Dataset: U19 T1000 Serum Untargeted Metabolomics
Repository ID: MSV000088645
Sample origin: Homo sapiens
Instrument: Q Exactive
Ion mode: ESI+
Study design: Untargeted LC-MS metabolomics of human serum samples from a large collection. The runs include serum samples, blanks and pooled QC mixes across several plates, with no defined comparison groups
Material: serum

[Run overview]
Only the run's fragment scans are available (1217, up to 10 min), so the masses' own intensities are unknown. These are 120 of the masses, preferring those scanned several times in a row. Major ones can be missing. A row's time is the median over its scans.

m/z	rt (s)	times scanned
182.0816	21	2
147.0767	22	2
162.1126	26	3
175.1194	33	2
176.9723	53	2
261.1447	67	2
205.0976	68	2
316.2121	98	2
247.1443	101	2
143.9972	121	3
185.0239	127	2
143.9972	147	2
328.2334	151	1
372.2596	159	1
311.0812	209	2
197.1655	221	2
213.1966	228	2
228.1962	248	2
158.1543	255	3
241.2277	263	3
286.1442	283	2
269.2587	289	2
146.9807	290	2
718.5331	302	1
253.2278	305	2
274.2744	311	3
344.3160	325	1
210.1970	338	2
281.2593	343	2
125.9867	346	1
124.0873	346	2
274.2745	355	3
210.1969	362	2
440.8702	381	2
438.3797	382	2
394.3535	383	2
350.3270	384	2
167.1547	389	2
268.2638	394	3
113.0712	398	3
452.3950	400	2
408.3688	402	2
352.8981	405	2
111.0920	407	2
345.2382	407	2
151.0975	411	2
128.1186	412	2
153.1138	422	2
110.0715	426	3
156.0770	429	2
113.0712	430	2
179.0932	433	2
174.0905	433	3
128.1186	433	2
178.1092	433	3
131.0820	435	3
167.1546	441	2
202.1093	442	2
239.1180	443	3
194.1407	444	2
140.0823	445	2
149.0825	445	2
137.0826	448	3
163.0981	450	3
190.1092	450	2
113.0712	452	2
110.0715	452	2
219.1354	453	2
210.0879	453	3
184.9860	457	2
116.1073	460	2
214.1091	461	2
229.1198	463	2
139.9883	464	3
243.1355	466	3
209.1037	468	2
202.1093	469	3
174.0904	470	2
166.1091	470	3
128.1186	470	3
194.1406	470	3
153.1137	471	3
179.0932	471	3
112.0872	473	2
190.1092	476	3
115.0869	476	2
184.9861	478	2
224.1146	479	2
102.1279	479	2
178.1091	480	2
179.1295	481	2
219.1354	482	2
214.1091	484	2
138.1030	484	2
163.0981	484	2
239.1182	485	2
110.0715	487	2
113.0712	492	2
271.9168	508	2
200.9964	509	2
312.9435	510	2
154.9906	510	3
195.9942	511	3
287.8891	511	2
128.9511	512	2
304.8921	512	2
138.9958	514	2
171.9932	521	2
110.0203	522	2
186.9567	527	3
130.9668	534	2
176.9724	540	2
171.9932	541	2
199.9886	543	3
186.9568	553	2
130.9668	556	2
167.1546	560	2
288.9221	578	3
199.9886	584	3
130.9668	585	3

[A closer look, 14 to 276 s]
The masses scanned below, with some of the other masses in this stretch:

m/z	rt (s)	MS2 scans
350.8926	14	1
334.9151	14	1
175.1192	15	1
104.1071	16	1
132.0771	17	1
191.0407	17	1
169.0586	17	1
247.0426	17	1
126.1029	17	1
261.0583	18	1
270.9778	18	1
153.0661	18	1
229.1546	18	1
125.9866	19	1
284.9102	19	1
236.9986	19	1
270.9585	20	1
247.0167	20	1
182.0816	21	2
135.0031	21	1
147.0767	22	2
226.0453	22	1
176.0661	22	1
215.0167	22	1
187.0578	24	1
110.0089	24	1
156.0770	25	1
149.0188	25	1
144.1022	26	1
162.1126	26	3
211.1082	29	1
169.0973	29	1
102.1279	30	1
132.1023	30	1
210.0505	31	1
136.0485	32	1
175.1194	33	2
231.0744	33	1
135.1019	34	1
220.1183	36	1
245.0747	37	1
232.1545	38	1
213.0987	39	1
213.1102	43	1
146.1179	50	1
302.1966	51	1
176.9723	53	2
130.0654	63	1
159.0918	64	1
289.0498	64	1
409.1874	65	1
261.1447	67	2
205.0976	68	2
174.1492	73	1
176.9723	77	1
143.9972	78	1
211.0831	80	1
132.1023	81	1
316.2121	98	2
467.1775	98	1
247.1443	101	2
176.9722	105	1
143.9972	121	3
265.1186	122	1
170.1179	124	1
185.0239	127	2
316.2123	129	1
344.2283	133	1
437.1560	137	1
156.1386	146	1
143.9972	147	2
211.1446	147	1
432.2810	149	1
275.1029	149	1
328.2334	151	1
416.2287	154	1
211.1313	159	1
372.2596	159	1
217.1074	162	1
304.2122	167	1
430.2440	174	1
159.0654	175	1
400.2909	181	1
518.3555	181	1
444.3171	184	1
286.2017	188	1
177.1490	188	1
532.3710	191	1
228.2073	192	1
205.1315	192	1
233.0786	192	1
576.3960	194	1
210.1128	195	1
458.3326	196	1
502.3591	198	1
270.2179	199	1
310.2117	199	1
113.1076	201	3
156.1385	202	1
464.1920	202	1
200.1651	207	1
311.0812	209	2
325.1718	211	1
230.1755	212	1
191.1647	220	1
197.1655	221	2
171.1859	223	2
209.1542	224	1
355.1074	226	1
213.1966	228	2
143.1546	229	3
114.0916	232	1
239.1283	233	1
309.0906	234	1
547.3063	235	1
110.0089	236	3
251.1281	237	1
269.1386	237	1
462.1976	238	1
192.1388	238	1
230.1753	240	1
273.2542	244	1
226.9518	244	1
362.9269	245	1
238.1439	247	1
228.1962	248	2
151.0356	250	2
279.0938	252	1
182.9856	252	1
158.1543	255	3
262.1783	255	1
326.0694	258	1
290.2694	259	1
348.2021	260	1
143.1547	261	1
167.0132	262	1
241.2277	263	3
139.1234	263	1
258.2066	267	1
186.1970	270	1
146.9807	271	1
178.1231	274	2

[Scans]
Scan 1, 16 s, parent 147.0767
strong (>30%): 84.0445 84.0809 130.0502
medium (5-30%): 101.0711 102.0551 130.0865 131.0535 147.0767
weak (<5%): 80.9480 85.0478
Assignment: [M+H]+, C5H10N2O3, N=C(O)CCC(N)C(=O)O, Glutamine [level 2]. (Carboxylic acids and derivatives).
Peaks:
- 84.0445 C4H6NO+ (loss of CH5NO2)
- 101.0711 C4H9N2O+ (loss of CH2O2)
- 102.0551 C4H8NO2+ (loss of CH3NO)
- 130.0502 C5H8NO3+ (loss of NH3)
- 147.0767 C5H11N2O3+ (precursor)

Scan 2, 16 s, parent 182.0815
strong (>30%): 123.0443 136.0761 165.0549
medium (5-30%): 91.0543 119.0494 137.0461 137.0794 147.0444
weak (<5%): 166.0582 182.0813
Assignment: C9H11NO3, seen as [M+H]+. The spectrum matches Tyrosine, NC(Cc1ccc(O)cc1)C(=O)O (MSI level 2). (Organic acids and derivatives > Carboxylic acids and derivatives).
Peaks:
- 91.0543 C7H7+ (loss of C2H5NO3)
- 119.0494 C8H7O+ (loss of CH5NO2)
- 123.0443 C7H7O2+ (loss of C2H5NO)
- 136.0761 C8H10NO+ (loss of CH2O2)
- 147.0444 C9H7O2+ (loss of H2O + NH3)
- 165.0549 C9H9O3+ (loss of NH3)
- 182.0813 C9H12NO3+ (precursor)

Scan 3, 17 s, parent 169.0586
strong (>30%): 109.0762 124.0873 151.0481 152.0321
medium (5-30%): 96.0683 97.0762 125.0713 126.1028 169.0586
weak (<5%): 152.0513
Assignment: Comes out with scan 1, and the two masses fit one molecule, C5H10N2O3, as [M+H]+ there and [M+Na]+ here. That would make the ion C5H10N2NaO3+.

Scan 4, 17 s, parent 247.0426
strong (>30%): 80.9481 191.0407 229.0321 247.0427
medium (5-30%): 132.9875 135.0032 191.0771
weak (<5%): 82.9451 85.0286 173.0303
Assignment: Best ion formula, uncertain: C7H12NaO8+. The call may need more than this one scan. Much of the strong signal is not assigned to this ion.

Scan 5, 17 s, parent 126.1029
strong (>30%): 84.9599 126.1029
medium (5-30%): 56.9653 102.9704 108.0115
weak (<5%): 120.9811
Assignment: Best ion formula, uncertain: C6H12N3+. The call may need more than this one scan. Much of the strong signal is not assigned to this ion.

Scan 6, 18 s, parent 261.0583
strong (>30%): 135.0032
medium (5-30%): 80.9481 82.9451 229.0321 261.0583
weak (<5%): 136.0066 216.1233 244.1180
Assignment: Best ion formula, uncertain: C8H14NaO8+. Much of the strong signal is not assigned to this ion.

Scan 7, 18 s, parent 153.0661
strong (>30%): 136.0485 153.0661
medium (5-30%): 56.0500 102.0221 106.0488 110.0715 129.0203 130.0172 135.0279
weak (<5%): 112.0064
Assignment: Likely formula C7H8N2O2 ([M+H]+, ion C7H9N2O2+).

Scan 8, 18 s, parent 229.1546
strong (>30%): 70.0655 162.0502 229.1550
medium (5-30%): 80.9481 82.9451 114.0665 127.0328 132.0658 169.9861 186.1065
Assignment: Best ion formula, uncertain: C11H21N2O3+. A better scan would help confirm this. (p = 0.76).
Peaks:
- 70.0655 C4H8N+ (loss of C7H13NO3)
- 132.0658 C5H10NO3+ (loss of C6H11N)
- 229.1550 C11H21N2O3+ (precursor)

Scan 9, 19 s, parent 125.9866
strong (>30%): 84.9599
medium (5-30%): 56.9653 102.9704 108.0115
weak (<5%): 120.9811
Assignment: Probably not a sample metabolite as such: calcium adduct ion, CaC3H4NO2+. (p = 0.65)

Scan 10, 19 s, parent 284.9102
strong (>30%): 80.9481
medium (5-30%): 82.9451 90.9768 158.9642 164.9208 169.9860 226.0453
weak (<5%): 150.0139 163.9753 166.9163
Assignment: Likely inorganic or metal-containing ion. (p = 0.80)

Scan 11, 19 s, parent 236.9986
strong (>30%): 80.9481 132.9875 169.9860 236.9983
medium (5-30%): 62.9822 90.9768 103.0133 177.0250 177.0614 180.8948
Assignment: Best ion formula, uncertain: C9H10KO3S+. This ion alone may not settle the call. Much of the strong signal is not assigned to this ion.

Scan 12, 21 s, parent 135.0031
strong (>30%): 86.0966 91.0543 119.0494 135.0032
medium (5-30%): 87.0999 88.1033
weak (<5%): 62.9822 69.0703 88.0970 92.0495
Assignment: Unknown.

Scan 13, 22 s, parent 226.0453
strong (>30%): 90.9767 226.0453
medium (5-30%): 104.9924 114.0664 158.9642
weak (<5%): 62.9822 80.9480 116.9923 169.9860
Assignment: Elutes with scan 2, and together they fit one molecule, C9H11NO3, as [M+H]+ there and [M+2Na-H]+ here. From this scan alone: Likely inorganic or metal-containing ion. (p = 0.80)

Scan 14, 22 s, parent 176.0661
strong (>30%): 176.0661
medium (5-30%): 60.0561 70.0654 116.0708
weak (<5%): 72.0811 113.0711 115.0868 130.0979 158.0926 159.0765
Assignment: By mass alone: 113.0711 C5H9N2O+.

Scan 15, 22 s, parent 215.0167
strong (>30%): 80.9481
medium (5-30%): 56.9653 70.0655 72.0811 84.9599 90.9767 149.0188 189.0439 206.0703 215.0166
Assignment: Likely inorganic or metal-containing ion. (p = 0.80)

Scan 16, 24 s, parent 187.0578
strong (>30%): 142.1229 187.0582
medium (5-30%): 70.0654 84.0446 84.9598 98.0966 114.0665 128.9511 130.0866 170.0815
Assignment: By mass alone: 114.0665 C4H8N3O+, 84.0446 C4H6NO+. Often a marker: 84.0446 (glutamate or glutamine fragment); isomers are possible.

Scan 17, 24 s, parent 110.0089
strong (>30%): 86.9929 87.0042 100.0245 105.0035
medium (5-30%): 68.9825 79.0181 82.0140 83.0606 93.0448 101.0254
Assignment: Probably not a sample metabolite as such: magnesium adduct ion, MgC3H4NO2+. (p = 0.78)

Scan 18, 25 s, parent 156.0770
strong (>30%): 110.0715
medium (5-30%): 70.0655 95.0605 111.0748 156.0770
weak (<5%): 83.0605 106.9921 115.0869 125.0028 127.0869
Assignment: [M+H]+ of C6H9N3O2, probably histidine, NC(Cc1c[nH]cn1)C(=O)O. (p = 0.77). Likely class: Carboxylic acids and derivatives.
Chance of each structure for C6H9N3O2 [M+H]+:
- histidine, NC(Cc1c[nH]cn1)C(=O)O 0.77
- other 0.23
Peaks:
- 70.0655 C4H8N+ (loss of C2H2N2O2)
- 95.0605 C5H7N2+ (loss of CH3NO2)
- 110.0715 C5H8N3+ histidine immonium
- 156.0770 C6H10N3O2+ (precursor)

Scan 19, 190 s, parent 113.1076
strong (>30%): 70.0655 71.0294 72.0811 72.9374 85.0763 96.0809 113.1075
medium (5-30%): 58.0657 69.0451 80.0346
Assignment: Ion formula C6H13N2+; adduct and structure open. (p = 1.00).
Peaks:
- 58.0657 C3H8N+ (loss of C3H5N)
- 69.0451 C3H5N2+ (loss of C3H8)
- 70.0655 C4H8N+ (loss of C2H5N)
- 72.0811 C4H10N+ (loss of C2H3N)
- 85.0763 C4H9N2+ (loss of C2H4)
- 96.0809 C6H10N+ (loss of NH3)
- 113.1075 C6H13N2+ (precursor)

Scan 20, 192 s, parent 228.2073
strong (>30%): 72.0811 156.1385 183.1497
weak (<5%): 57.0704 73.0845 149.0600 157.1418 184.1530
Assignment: Ion formula C12H26N3O+; adduct and structure open. (p = 0.92).
Peaks:
- 72.0811 C4H10N+ (loss of C8H16N2O)
- 156.1385 C9H18NO+ (loss of C3H8N2)
- 183.1497 C10H19N2O+ (loss of C2H7N)

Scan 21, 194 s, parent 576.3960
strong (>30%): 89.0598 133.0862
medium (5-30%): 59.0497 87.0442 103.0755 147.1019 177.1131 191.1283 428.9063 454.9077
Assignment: Likely formula C26H54O12 ([M+NH4]+, ion C26H58NO12+). (p = 0.97). Likely class: Organooxygen compounds.
Chance of each structure for C26H54O12 [M+NH4]+:
- COCCOCCOCCOCCOCCOCCOCCOCCOCCOCCOCCOC(C)C 0.21
- CCCOCCOCCOCCOCCOCCOCCOCCOCCOCCOCCOCCOC 0.09
- CCCOCCOCCOCCOCC(COCCOCCOCCOC)OCCOCCOCCOC 0.04
- other 0.66
Peaks:
- 59.0497 C3H7O+
- 87.0442 C4H7O2+
- 89.0598 C4H9O2+
- 103.0755 C5H11O2+
- 133.0862 C6H13O3+
- 147.1019 C7H15O3+
- 177.1131 C8H17O4+
- 191.1283 C9H19O4+

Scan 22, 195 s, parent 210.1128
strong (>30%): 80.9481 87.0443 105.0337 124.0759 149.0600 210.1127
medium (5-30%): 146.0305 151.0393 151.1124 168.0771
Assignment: Likely formula C11H15NO3 ([M+H]+, ion C11H16NO3+). (p = 0.91).
Chance of each structure for C11H15NO3 [M+H]+:
- N,N-bis(2-hydroxyethyl)benzamide, O=C(c1ccccc1)N(CCO)CCO 0.12
- other 0.88
Peaks:
- 87.0443 C4H7O2+ (loss of C7H9NO)
- 105.0337 C7H5O+ (loss of C4H11NO2)
- 124.0759 C7H10NO+ (loss of C4H6O2)
- 149.0600 C9H9O2+ (loss of C2H7NO)
- 151.0393 C8H7O3+ (loss of C3H9N)
- 151.1124 C10H15O+ (loss of CHNO2)
- 210.1127 C11H16NO3+ (precursor)

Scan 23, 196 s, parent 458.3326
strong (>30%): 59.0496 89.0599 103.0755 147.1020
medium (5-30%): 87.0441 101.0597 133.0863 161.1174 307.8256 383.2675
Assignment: Likely formula C21H44O9 ([M+NH4]+, ion C21H48NO9+). (p = 0.97). Likely class: Organooxygen compounds.
Chance of each structure for C21H44O9 [M+NH4]+:
- CCCCOCCOCCOCCOCCOCCOCCOCCOCCOC 0.17
- other 0.83
Peaks:
- 59.0496 C3H7O+
- 87.0441 C4H7O2+
- 89.0599 C4H9O2+
- 101.0597 C5H9O2+
- 103.0755 C5H11O2+
- 133.0863 C6H13O3+
- 147.1020 C7H15O3+
- 161.1174 C8H17O3+

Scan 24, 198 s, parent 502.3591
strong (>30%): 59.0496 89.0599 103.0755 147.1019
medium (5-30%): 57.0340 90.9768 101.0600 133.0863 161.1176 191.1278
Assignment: Likely formula C23H48O10 ([M+NH4]+, ion C23H52NO10+). (p = 0.95).
Chance of each structure for C23H48O10 [M+NH4]+:
- CCCCOCCOCCOCCOCCOCCOCCOCCOCCOCCOC 0.20
- other 0.80
Peaks:
- 57.0340 C3H5O+
- 59.0496 C3H7O+
- 89.0599 C4H9O2+
- 101.0600 C5H9O2+
- 103.0755 C5H11O2+
- 133.0863 C6H13O3+
- 147.1019 C7H15O3+
- 161.1176 C8H17O3+
- 191.1278 C9H19O4+

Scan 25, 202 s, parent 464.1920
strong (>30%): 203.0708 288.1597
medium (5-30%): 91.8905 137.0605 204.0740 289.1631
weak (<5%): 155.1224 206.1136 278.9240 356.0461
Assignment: Likely formula C23H29NO9 ([M+H]+, ion C23H30NO9+). (p = 0.94). Likely class: Organooxygen compounds.
Chance of each structure for C23H29NO9 [M+H]+:
- COc1cc(C=CC=CC(=O)N2CCCCC2)ccc1OC1OC(C(=O)O)C(O)C(O)C1O (in silico) 0.20
- other 0.80
Peaks:
- 137.0605 C8H9O2+
- 203.0708 C12H11O3+
- 288.1597 C17H22NO3+ (loss of C6H8O6)

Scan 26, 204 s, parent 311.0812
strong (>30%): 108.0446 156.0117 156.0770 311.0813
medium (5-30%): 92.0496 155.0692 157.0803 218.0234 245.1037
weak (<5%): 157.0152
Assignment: Neutral formula C12H14N4O4S ([M+H]+); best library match Sulfadimethoxine, SMILES n1c(OC)cc(NS(=O)(=O)c2ccc(N)cc2)nc1OC. Alternative with the same formula: Sulfadoxine (COc1ncnc(NS(=O)(=O)c2ccc(N)cc2)c1OC).
Peaks:
- 92.0496 C6H6N+
- 108.0446 C6H6NO+
- 156.0117 C6H6NO2S+ (loss of C6H9N3O2)
- 156.0770 C6H10N3O2+ (loss of C6H5NO2S)
- 218.0234 C6H8N3O4S+ (loss of C6H7N)
- 245.1037 C12H13N4O2+ (loss of H2O2S)
- 311.0813 C12H15N4O4S+ (precursor)

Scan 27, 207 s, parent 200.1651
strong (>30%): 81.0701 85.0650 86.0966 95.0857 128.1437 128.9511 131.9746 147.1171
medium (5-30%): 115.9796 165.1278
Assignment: Ion formula C11H22NO2+; adduct and structure open. (p = 0.96).
Peaks:
- 81.0701 C6H9+ (loss of C5H13NO2)
- 85.0650 C5H9O+ (loss of C6H13NO)
- 95.0857 C7H11+ (loss of C4H11NO2)
- 147.1171 C11H15+ (loss of 2 H2O + NH3)
- 165.1278 C11H17O+ (loss of H2O + NH3)

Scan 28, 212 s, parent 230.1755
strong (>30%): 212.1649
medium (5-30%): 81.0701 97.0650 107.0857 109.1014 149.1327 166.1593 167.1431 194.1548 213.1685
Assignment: Likely formula C12H23NO3 ([M+H]+, ion C12H24NO3+). (p = 0.96). Likely class: Fatty Acyls.
Chance of each structure for C12H23NO3 [M+H]+:
- 12-amino-12-oxododecanoic acid, NC(=O)CCCCCCCCCCC(=O)O (in silico) 0.21
- other 0.79
Peaks:
- 81.0701 C6H9+ (loss of C6H15NO3)
- 97.0650 C6H9O+ (loss of C6H15NO2)
- 107.0857 C8H11+
- 109.1014 C8H13+ (loss of C4H11NO3)
- 149.1327 C11H17+
- 166.1593 C11H20N+ (loss of CH2O2 + H2O)
- 167.1431 C11H19O+ (loss of CH5NO2)
- 194.1548 C12H20NO+ (loss of 2 H2O)
- 212.1649 C12H22NO2+ (loss of H2O)

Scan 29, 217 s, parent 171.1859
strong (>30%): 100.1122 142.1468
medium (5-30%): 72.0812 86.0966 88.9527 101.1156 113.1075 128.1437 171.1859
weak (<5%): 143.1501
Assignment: Likely formula C10H22N2 ([M+H]+, ion C10H23N2+). (p = 0.89).
Chance of each structure for C10H22N2 [M+H]+:
- N,N,N',N'-tetraethylethene-1,2-diamine, CCN(C=CN(CC)CC)CC 0.17
- other 0.83
Peaks:
- 72.0812 C4H10N+ (loss of C6H13N)
- 86.0966 C5H12N+ (loss of C5H11N)
- 100.1122 C6H14N+ (loss of C4H9N)
- 113.1075 C6H13N2+ (loss of C4H10)
- 128.1437 C8H18N+ (loss of C2H5N)
- 171.1859 C10H23N2+ (precursor)

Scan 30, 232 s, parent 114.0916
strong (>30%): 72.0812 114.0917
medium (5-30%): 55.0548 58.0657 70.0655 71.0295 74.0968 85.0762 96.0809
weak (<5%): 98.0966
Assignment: Ion formula C6H12NO+; adduct and structure open. (p = 1.00).
Peaks:
- 55.0548 C4H7+ (loss of C2H5NO)
- 58.0657 C3H8N+ (loss of C3H4O)
- 70.0655 C4H8N+ (loss of C2H4O)
- 72.0812 C4H10N+ (loss of C2H2O)
- 96.0809 C6H10N+ (loss of H2O)
- 114.0917 C6H12NO+ (precursor)

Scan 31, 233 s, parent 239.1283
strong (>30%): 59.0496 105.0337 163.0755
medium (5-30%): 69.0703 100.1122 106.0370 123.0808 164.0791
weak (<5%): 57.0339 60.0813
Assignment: Likely formula C13H18O4 ([M+H]+, ion C13H19O4+). (p = 0.97). Likely class: Benzene and substituted derivatives.
Chance of each structure for C13H18O4 [M+H]+:
- 1-(1-hydroxypropan-2-yloxy)propan-2-yl benzoate, CC(CO)OCC(C)OC(=O)c1ccccc1 0.05
- 3-(3-hydroxypropoxy)propyl benzoate, O=C(OCCCOCCCO)c1ccccc1 0.04
- 1-(2-hydroxypropoxy)propan-2-yl benzoate, CC(O)COCC(C)OC(=O)c1ccccc1 0.03
- other 0.88
Peaks:
- 57.0339 C3H5O+ (loss of C10H14O3)
- 59.0496 C3H7O+ (loss of C10H12O3)
- 69.0703 C5H9+ (loss of C8H10O4)
- 105.0337 C7H5O+ (loss of C6H14O3)
- 123.0808 C8H11O+ (loss of C5H8O3)
- 163.0755 C10H11O2+ (loss of C3H8O2)

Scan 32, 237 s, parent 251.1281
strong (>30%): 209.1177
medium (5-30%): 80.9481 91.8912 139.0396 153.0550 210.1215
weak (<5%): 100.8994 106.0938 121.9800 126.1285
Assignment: Ion formula C14H19O4+; adduct and structure open. A better scan would help confirm this. (p = 0.91).
Peaks:
- 139.0396 C7H7O3+ (loss of C7H12O)
- 153.0550 C8H9O3+ (loss of C6H10O)
- 209.1177 C12H17O3+ (loss of C2H2O)

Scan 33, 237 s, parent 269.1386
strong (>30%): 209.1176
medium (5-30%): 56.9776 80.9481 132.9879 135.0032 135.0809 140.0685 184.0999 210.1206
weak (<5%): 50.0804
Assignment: Likely formula C14H20O5 ([M+H]+, ion C14H21O5+). (p = 0.74).
Chance of each structure for C14H20O5 [M+H]+:
- CCCCCc1oc(CCC(=O)O)c(C(=O)O)c1C 0.51
- other 0.49
Peaks:
- 135.0809 C9H11O+ (loss of C5H10O4)
- 209.1176 C12H17O3+ (loss of C2H4O2)

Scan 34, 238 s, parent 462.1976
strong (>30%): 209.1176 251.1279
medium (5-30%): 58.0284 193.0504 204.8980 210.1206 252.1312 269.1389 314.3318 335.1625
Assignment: Likely formula C20H28O11 ([M+NH4]+, ion C20H32NO11+). (p = 0.96).
Peaks:
- 193.0504 C10H9O4+
- 209.1176 C12H17O3+
- 251.1279 C14H19O4+
- 269.1389 C14H21O5+ (loss of C6H11NO6)

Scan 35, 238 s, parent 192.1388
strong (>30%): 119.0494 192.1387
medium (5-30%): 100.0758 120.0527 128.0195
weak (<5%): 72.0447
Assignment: Ion formula C12H18NO+; adduct and structure open. (p = 1.00).
Peaks:
- 100.0758 C5H10NO+ (loss of C7H8)
- 119.0494 C8H7O+ (loss of C4H11N)
- 192.1387 C12H18NO+ (precursor)

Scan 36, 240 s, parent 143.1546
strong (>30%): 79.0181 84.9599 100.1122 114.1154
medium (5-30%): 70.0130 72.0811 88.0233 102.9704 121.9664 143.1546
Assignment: Likely formula C8H18N2 ([M+H]+, ion C8H19N2+). (p = 0.74).
Peaks:
- 72.0811 C4H10N+ (loss of C4H9N)
- 100.1122 C6H14N+ (loss of C2H5N)
- 143.1546 C8H19N2+ (precursor)

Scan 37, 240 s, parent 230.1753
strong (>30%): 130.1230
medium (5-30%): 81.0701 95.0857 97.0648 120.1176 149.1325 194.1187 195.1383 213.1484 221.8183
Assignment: Ion formula C12H24NO3+; adduct and structure open. (p = 1.00).
Peaks:
- 81.0701 C6H9+ (loss of C6H15NO3)
- 95.0857 C7H11+ (loss of C5H13NO3)
- 97.0648 C6H9O+ (loss of C6H15NO2)
- 149.1325 C11H17+
- 195.1383 C12H19O2+ (loss of H2O + NH3)
- 213.1484 C12H21O3+ (loss of NH3)

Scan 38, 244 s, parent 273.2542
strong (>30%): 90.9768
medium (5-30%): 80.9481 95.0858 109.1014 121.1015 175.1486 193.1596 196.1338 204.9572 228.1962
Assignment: Losses from the precursor: C2H7N to 228.1962. By mass alone: 109.1014 C8H13+, 95.0858 C7H11+.

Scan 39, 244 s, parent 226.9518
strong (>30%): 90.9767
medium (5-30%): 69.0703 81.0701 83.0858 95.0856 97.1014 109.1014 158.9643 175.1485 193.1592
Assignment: Likely salt cluster ion. (p = 0.95)

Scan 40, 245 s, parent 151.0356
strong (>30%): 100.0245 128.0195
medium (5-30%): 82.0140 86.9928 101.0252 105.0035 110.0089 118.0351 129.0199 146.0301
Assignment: Probably not a sample metabolite as such: magnesium adduct ion, MgC5H7N2O2+. (p = 0.79)

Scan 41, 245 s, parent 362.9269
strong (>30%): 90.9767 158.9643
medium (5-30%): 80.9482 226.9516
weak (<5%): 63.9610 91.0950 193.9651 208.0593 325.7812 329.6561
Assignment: Likely salt cluster ion. (p = 0.94)

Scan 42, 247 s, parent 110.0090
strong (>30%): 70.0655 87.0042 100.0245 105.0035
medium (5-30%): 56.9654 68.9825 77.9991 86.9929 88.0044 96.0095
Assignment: Probably not a sample metabolite as such: magnesium adduct ion, MgC3H4NO2+. (p = 0.78)

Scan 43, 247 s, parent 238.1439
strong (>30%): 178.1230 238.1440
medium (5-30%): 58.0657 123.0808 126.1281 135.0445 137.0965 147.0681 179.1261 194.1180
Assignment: Best ion formula, uncertain: C13H20NO3+. (p = 0.70).
Peaks:
- 58.0657 C3H8N+ (loss of C10H12O3)
- 123.0808 C8H11O+ (loss of C5H9NO2)
- 126.1281 C8H16N+ (loss of C5H4O3)
- 135.0445 C8H7O2+ (loss of C5H13NO)
- 137.0965 C9H13O+ (loss of C4H7NO2)
- 147.0681 C9H9NO+•
- 178.1230 C11H16NO+ (loss of C2H4O2)
- 194.1180 C11H16NO2+ (loss of C2H4O)
- 238.1440 C13H20NO3+ (precursor)

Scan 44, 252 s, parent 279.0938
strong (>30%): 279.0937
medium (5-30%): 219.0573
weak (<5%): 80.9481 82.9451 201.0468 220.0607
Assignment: Best ion formula, uncertain: C18H16OP+.

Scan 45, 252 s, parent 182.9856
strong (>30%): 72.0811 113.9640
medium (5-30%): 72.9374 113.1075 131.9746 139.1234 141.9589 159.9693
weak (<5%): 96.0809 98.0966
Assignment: Probably not a sample metabolite as such: iron adduct ion, FeC5H7N2O2+. (p = 0.82)

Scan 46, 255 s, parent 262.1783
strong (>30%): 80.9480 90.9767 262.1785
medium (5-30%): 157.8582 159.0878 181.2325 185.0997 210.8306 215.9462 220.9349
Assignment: Likely inorganic or metal-containing ion. (p = 0.80)

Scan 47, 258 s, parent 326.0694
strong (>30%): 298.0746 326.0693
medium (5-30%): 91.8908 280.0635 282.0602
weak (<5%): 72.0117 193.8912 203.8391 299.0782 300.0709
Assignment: Best ion formula, uncertain: C17H13ClN3O2+. (p = 0.51).
Peaks:
- 280.0635 C16H11ClN3+ (loss of CH2O2)
- 298.0746 C16H13ClN3O+ (loss of CO)
- 326.0693 C17H13ClN3O2+ (precursor)

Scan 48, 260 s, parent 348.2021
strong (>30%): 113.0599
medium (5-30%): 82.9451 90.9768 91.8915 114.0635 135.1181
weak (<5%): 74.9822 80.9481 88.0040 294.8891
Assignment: Tentatively Tetraethylene glycol dimethacrylate, C=C(C)C(=O)OCCOCCOCCOCCOC(=O)C(=C)C (C16H26O7, [M+NH4]+). (p = 0.65).
Chance of each structure for C16H26O7 [M+NH4]+:
- Tetraethylene glycol dimethacrylate, C=C(C)C(=O)OCCOCCOCCOCCOC(=O)C(=C)C 0.65
- other 0.35
Peaks:
- 113.0599 C6H9O2+

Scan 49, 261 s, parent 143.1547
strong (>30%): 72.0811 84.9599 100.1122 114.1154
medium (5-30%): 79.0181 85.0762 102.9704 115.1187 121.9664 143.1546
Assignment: Likely formula C8H18N2 ([M+H]+, ion C8H19N2+). (p = 0.75).
Peaks:
- 72.0811 C4H10N+ (loss of C4H9N)
- 85.0762 C4H9N2+ (loss of C4H10)
- 100.1122 C6H14N+ (loss of C2H5N)
- 143.1546 C8H19N2+ (precursor)

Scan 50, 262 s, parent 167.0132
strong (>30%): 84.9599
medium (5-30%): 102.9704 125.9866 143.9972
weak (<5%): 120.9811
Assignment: Likely inorganic or metal-containing ion. (p = 0.80)

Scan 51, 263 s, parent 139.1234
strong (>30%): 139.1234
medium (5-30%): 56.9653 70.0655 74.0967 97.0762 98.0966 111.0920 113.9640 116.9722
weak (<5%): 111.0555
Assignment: Best ion formula, uncertain: C8H15N2+. A better scan would help confirm this. (p = 0.72).
Peaks:
- 70.0655 C4H8N+ (loss of C4H7N)
- 74.0967 C4H12N+ (loss of C4H3N)
- 97.0762 C5H9N2+ (loss of C3H6)
- 98.0966 C6H12N+ (loss of C2H3N)
- 111.0920 C6H11N2+ (loss of C2H4)
- 139.1234 C8H15N2+ (precursor)

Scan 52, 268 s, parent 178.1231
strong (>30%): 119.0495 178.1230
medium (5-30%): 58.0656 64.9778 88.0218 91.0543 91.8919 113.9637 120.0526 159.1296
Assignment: Ion formula C11H16NO+; adduct and structure open. A better scan would help confirm this. (p = 0.98).
Chance of each structure for C11H16NO [M]+:
- trimethyl(phenacyl)azanium, C[N+](C)(C)CC(=O)c1ccccc1 0.23
- (2-formylphenyl)methyl-trimethylazanium, C[N+](C)(C)Cc1ccccc1C=O 0.18
- (3-formylphenyl)methyl-trimethylazanium, C[N+](C)(C)Cc1cccc(C=O)c1 0.12
- [(E)-2-(4-hydroxyphenyl)ethenyl]-trimethylazanium, C[N+](C)(C)C=Cc1ccc(O)cc1 0.11
- (4-formylphenyl)methyl-trimethylazanium, C[N+](C)(C)Cc1ccc(C=O)cc1 0.04
- other 0.32
Peaks:
- 58.0656 C3H8N+ (loss of C8H8O)
- 91.0543 C7H7+ (loss of C4H9NO)
- 119.0495 C8H7O+ (loss of C3H9N)
- 178.1230 C11H16NO+ (precursor)

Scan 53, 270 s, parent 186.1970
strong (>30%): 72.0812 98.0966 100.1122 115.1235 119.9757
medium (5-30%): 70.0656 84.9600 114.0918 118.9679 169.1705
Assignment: Likely formula C10H23N3 ([M+H]+, ion C10H24N3+). (p = 0.82).
Peaks:
- 70.0656 C4H8N+ (loss of C6H16N2)
- 72.0812 C4H10N+ (loss of C6H14N2)
- 98.0966 C6H12N+ (loss of C4H12N2)
- 100.1122 C6H14N+ (loss of C4H10N2)
- 115.1235 C6H15N2+ (loss of C4H9N)
- 169.1705 C10H21N2+ (loss of NH3)

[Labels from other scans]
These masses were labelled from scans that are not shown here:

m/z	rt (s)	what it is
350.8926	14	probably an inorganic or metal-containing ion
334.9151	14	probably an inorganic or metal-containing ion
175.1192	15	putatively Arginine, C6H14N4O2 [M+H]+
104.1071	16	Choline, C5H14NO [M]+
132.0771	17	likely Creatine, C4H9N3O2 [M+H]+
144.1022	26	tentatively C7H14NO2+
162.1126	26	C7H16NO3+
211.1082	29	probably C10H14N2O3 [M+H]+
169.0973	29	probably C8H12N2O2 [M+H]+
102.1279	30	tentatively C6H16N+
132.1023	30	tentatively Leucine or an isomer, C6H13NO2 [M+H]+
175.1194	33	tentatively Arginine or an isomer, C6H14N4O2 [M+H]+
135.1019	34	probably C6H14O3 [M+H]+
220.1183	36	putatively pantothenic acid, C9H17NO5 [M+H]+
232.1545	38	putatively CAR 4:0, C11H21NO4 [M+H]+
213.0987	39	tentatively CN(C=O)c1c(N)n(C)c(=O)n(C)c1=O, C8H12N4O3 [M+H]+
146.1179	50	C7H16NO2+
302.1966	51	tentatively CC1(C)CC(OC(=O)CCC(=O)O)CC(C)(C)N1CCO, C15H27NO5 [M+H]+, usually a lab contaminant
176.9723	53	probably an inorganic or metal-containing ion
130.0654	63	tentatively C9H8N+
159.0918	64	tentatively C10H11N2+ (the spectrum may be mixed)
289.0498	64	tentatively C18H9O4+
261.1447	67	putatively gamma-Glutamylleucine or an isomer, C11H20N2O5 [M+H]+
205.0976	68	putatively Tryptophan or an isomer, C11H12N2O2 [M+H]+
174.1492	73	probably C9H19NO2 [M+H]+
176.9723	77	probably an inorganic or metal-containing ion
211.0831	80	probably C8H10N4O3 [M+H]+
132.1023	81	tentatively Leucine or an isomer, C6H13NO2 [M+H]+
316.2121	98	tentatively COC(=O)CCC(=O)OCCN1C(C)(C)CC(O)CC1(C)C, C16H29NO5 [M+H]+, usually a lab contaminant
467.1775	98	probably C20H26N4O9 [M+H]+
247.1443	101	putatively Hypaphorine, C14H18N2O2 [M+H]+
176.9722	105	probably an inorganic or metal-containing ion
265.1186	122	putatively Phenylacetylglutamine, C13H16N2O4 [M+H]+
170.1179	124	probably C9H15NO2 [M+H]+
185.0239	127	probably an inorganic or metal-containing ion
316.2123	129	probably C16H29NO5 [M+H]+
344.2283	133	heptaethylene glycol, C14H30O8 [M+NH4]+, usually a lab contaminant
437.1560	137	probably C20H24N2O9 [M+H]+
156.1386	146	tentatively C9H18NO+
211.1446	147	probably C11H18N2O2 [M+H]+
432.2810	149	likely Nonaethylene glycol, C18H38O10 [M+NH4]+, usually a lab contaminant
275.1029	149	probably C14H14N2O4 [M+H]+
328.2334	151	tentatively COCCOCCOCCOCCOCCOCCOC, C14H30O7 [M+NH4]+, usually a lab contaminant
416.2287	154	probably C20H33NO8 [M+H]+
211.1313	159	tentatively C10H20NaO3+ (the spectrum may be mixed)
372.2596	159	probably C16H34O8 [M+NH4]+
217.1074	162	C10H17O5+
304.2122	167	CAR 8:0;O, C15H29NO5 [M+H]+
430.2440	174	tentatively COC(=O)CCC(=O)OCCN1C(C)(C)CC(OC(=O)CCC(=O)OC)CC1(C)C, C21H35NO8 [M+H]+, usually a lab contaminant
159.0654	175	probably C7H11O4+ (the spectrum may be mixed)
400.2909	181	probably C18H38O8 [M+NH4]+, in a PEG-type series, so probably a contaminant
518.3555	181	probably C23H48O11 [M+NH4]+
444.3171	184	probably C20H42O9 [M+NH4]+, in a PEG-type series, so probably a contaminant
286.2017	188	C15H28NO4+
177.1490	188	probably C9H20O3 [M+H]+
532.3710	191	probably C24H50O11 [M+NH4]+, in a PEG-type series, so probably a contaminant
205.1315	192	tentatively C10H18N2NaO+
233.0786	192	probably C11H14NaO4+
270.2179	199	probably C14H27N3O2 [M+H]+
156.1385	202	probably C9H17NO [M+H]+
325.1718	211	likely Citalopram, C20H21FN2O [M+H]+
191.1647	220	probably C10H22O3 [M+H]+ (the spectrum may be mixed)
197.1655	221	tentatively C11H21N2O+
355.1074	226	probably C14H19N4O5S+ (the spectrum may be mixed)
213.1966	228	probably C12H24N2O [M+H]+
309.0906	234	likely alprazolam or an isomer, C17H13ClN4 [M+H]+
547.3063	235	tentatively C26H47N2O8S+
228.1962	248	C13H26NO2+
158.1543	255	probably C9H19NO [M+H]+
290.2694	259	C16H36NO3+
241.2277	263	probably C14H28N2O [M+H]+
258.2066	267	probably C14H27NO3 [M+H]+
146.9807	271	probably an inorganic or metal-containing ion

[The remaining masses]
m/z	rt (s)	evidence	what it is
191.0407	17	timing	probably [M+2Na-H]+ of the molecule that gives 147.0767 (putatively Glutamine)
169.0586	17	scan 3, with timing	probably [M+Na]+ of the molecule that gives 147.0767 (putatively Glutamine)
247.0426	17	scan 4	tentatively C7H12NaO8+ (the spectrum may be mixed)
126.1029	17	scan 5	tentatively C6H12N3+ (the spectrum may be mixed)
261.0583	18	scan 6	tentatively C8H14NaO8+ (the spectrum may be mixed)
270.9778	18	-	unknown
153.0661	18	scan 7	probably C7H8N2O2 [M+H]+
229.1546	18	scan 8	tentatively C11H21N2O3+
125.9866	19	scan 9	probably a calcium adduct ion
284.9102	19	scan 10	probably an inorganic or metal-containing ion
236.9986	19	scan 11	tentatively C9H10KO3S+ (the spectrum may be mixed)
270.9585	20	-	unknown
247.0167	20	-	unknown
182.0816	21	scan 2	putatively Tyrosine, C9H11NO3 [M+H]+
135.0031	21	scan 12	unknown
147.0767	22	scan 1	putatively Glutamine, C5H10N2O3 [M+H]+
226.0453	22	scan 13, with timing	probably [M+2Na-H]+ of the molecule that gives 182.0816 (putatively Tyrosine)
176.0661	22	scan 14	unknown
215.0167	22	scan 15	probably an inorganic or metal-containing ion
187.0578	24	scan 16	unknown
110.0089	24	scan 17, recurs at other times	probably a magnesium adduct ion (perhaps background, or a peak's tail)
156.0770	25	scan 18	likely histidine, C6H9N3O2 [M+H]+
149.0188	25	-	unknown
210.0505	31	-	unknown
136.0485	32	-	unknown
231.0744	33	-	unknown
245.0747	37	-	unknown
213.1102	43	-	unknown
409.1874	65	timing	probably [2M+H]+ of the molecule that gives 205.0976 (putatively Tryptophan or an isomer)
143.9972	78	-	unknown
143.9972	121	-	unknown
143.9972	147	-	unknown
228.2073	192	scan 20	C12H26N3O+
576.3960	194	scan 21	probably C26H54O12 [M+NH4]+, in a PEG-type series, so probably a contaminant
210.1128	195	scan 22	probably C11H15NO3 [M+H]+
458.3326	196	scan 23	probably C21H44O9 [M+NH4]+
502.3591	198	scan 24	probably C23H48O10 [M+NH4]+
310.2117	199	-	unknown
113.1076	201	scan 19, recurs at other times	C6H13N2+ (perhaps background, or a peak's tail)
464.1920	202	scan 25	probably C23H29NO9 [M+H]+
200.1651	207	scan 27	C11H22NO2+
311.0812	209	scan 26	putatively Sulfadimethoxine or an isomer, C12H14N4O4S [M+H]+, often an added standard
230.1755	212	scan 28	probably C12H23NO3 [M+H]+
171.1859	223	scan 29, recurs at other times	probably C10H22N2 [M+H]+ (perhaps background, or a peak's tail)
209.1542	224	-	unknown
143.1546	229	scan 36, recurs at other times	probably C8H18N2 [M+H]+ (perhaps background, or a peak's tail)
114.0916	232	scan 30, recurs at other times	C6H12NO+ (perhaps background, or a peak's tail)
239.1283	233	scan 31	probably C13H18O4 [M+H]+
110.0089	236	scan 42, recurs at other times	probably a magnesium adduct ion (perhaps background, or a peak's tail)
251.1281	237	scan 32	probably C14H19O4+
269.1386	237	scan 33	probably C14H20O5 [M+H]+
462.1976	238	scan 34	probably C20H28O11 [M+NH4]+
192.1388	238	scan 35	C12H18NO+
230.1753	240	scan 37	C12H24NO3+
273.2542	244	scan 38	unknown
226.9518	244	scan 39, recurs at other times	probably a salt cluster ion (perhaps background, or a peak's tail)
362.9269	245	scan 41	probably a salt cluster ion
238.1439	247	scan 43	tentatively C13H20NO3+
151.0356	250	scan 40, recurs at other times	probably a magnesium adduct ion (perhaps background, or a peak's tail)
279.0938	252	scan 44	tentatively C18H16OP+
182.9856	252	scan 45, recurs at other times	probably an iron adduct ion (perhaps background, or a peak's tail)
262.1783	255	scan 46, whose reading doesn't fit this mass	unknown
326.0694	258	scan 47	tentatively C17H13ClN3O2+
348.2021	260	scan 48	tentatively Tetraethylene glycol dimethacrylate, C16H26O7 [M+NH4]+, usually a lab contaminant
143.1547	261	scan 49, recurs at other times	probably C8H18N2 [M+H]+ (perhaps background, or a peak's tail)
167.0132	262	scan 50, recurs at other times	probably an inorganic or metal-containing ion (perhaps background, or a peak's tail)
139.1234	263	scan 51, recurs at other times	tentatively C8H15N2+ (perhaps background, or a peak's tail)
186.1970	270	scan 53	probably C10H23N3 [M+H]+
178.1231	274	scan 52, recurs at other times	probably C11H16NO+ (perhaps background, or a peak's tail)

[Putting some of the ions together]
- At 21 s, 2 masses probably come from one molecule, putatively Tyrosine (C9H11NO3): 182.0816 [M+H]+ and 226.0453 [M+2Na-H]+.
- At 22 s, 3 masses probably come from one molecule, putatively Glutamine (C5H10N2O3): 147.0767 [M+H]+, 169.0586 [M+Na]+ and 191.0407 [M+2Na-H]+.
- At 68 s, 2 masses probably come from one molecule, putatively Tryptophan or an isomer (C11H12N2O2): 205.0976 [M+H]+ and 409.1874 [2M+H]+.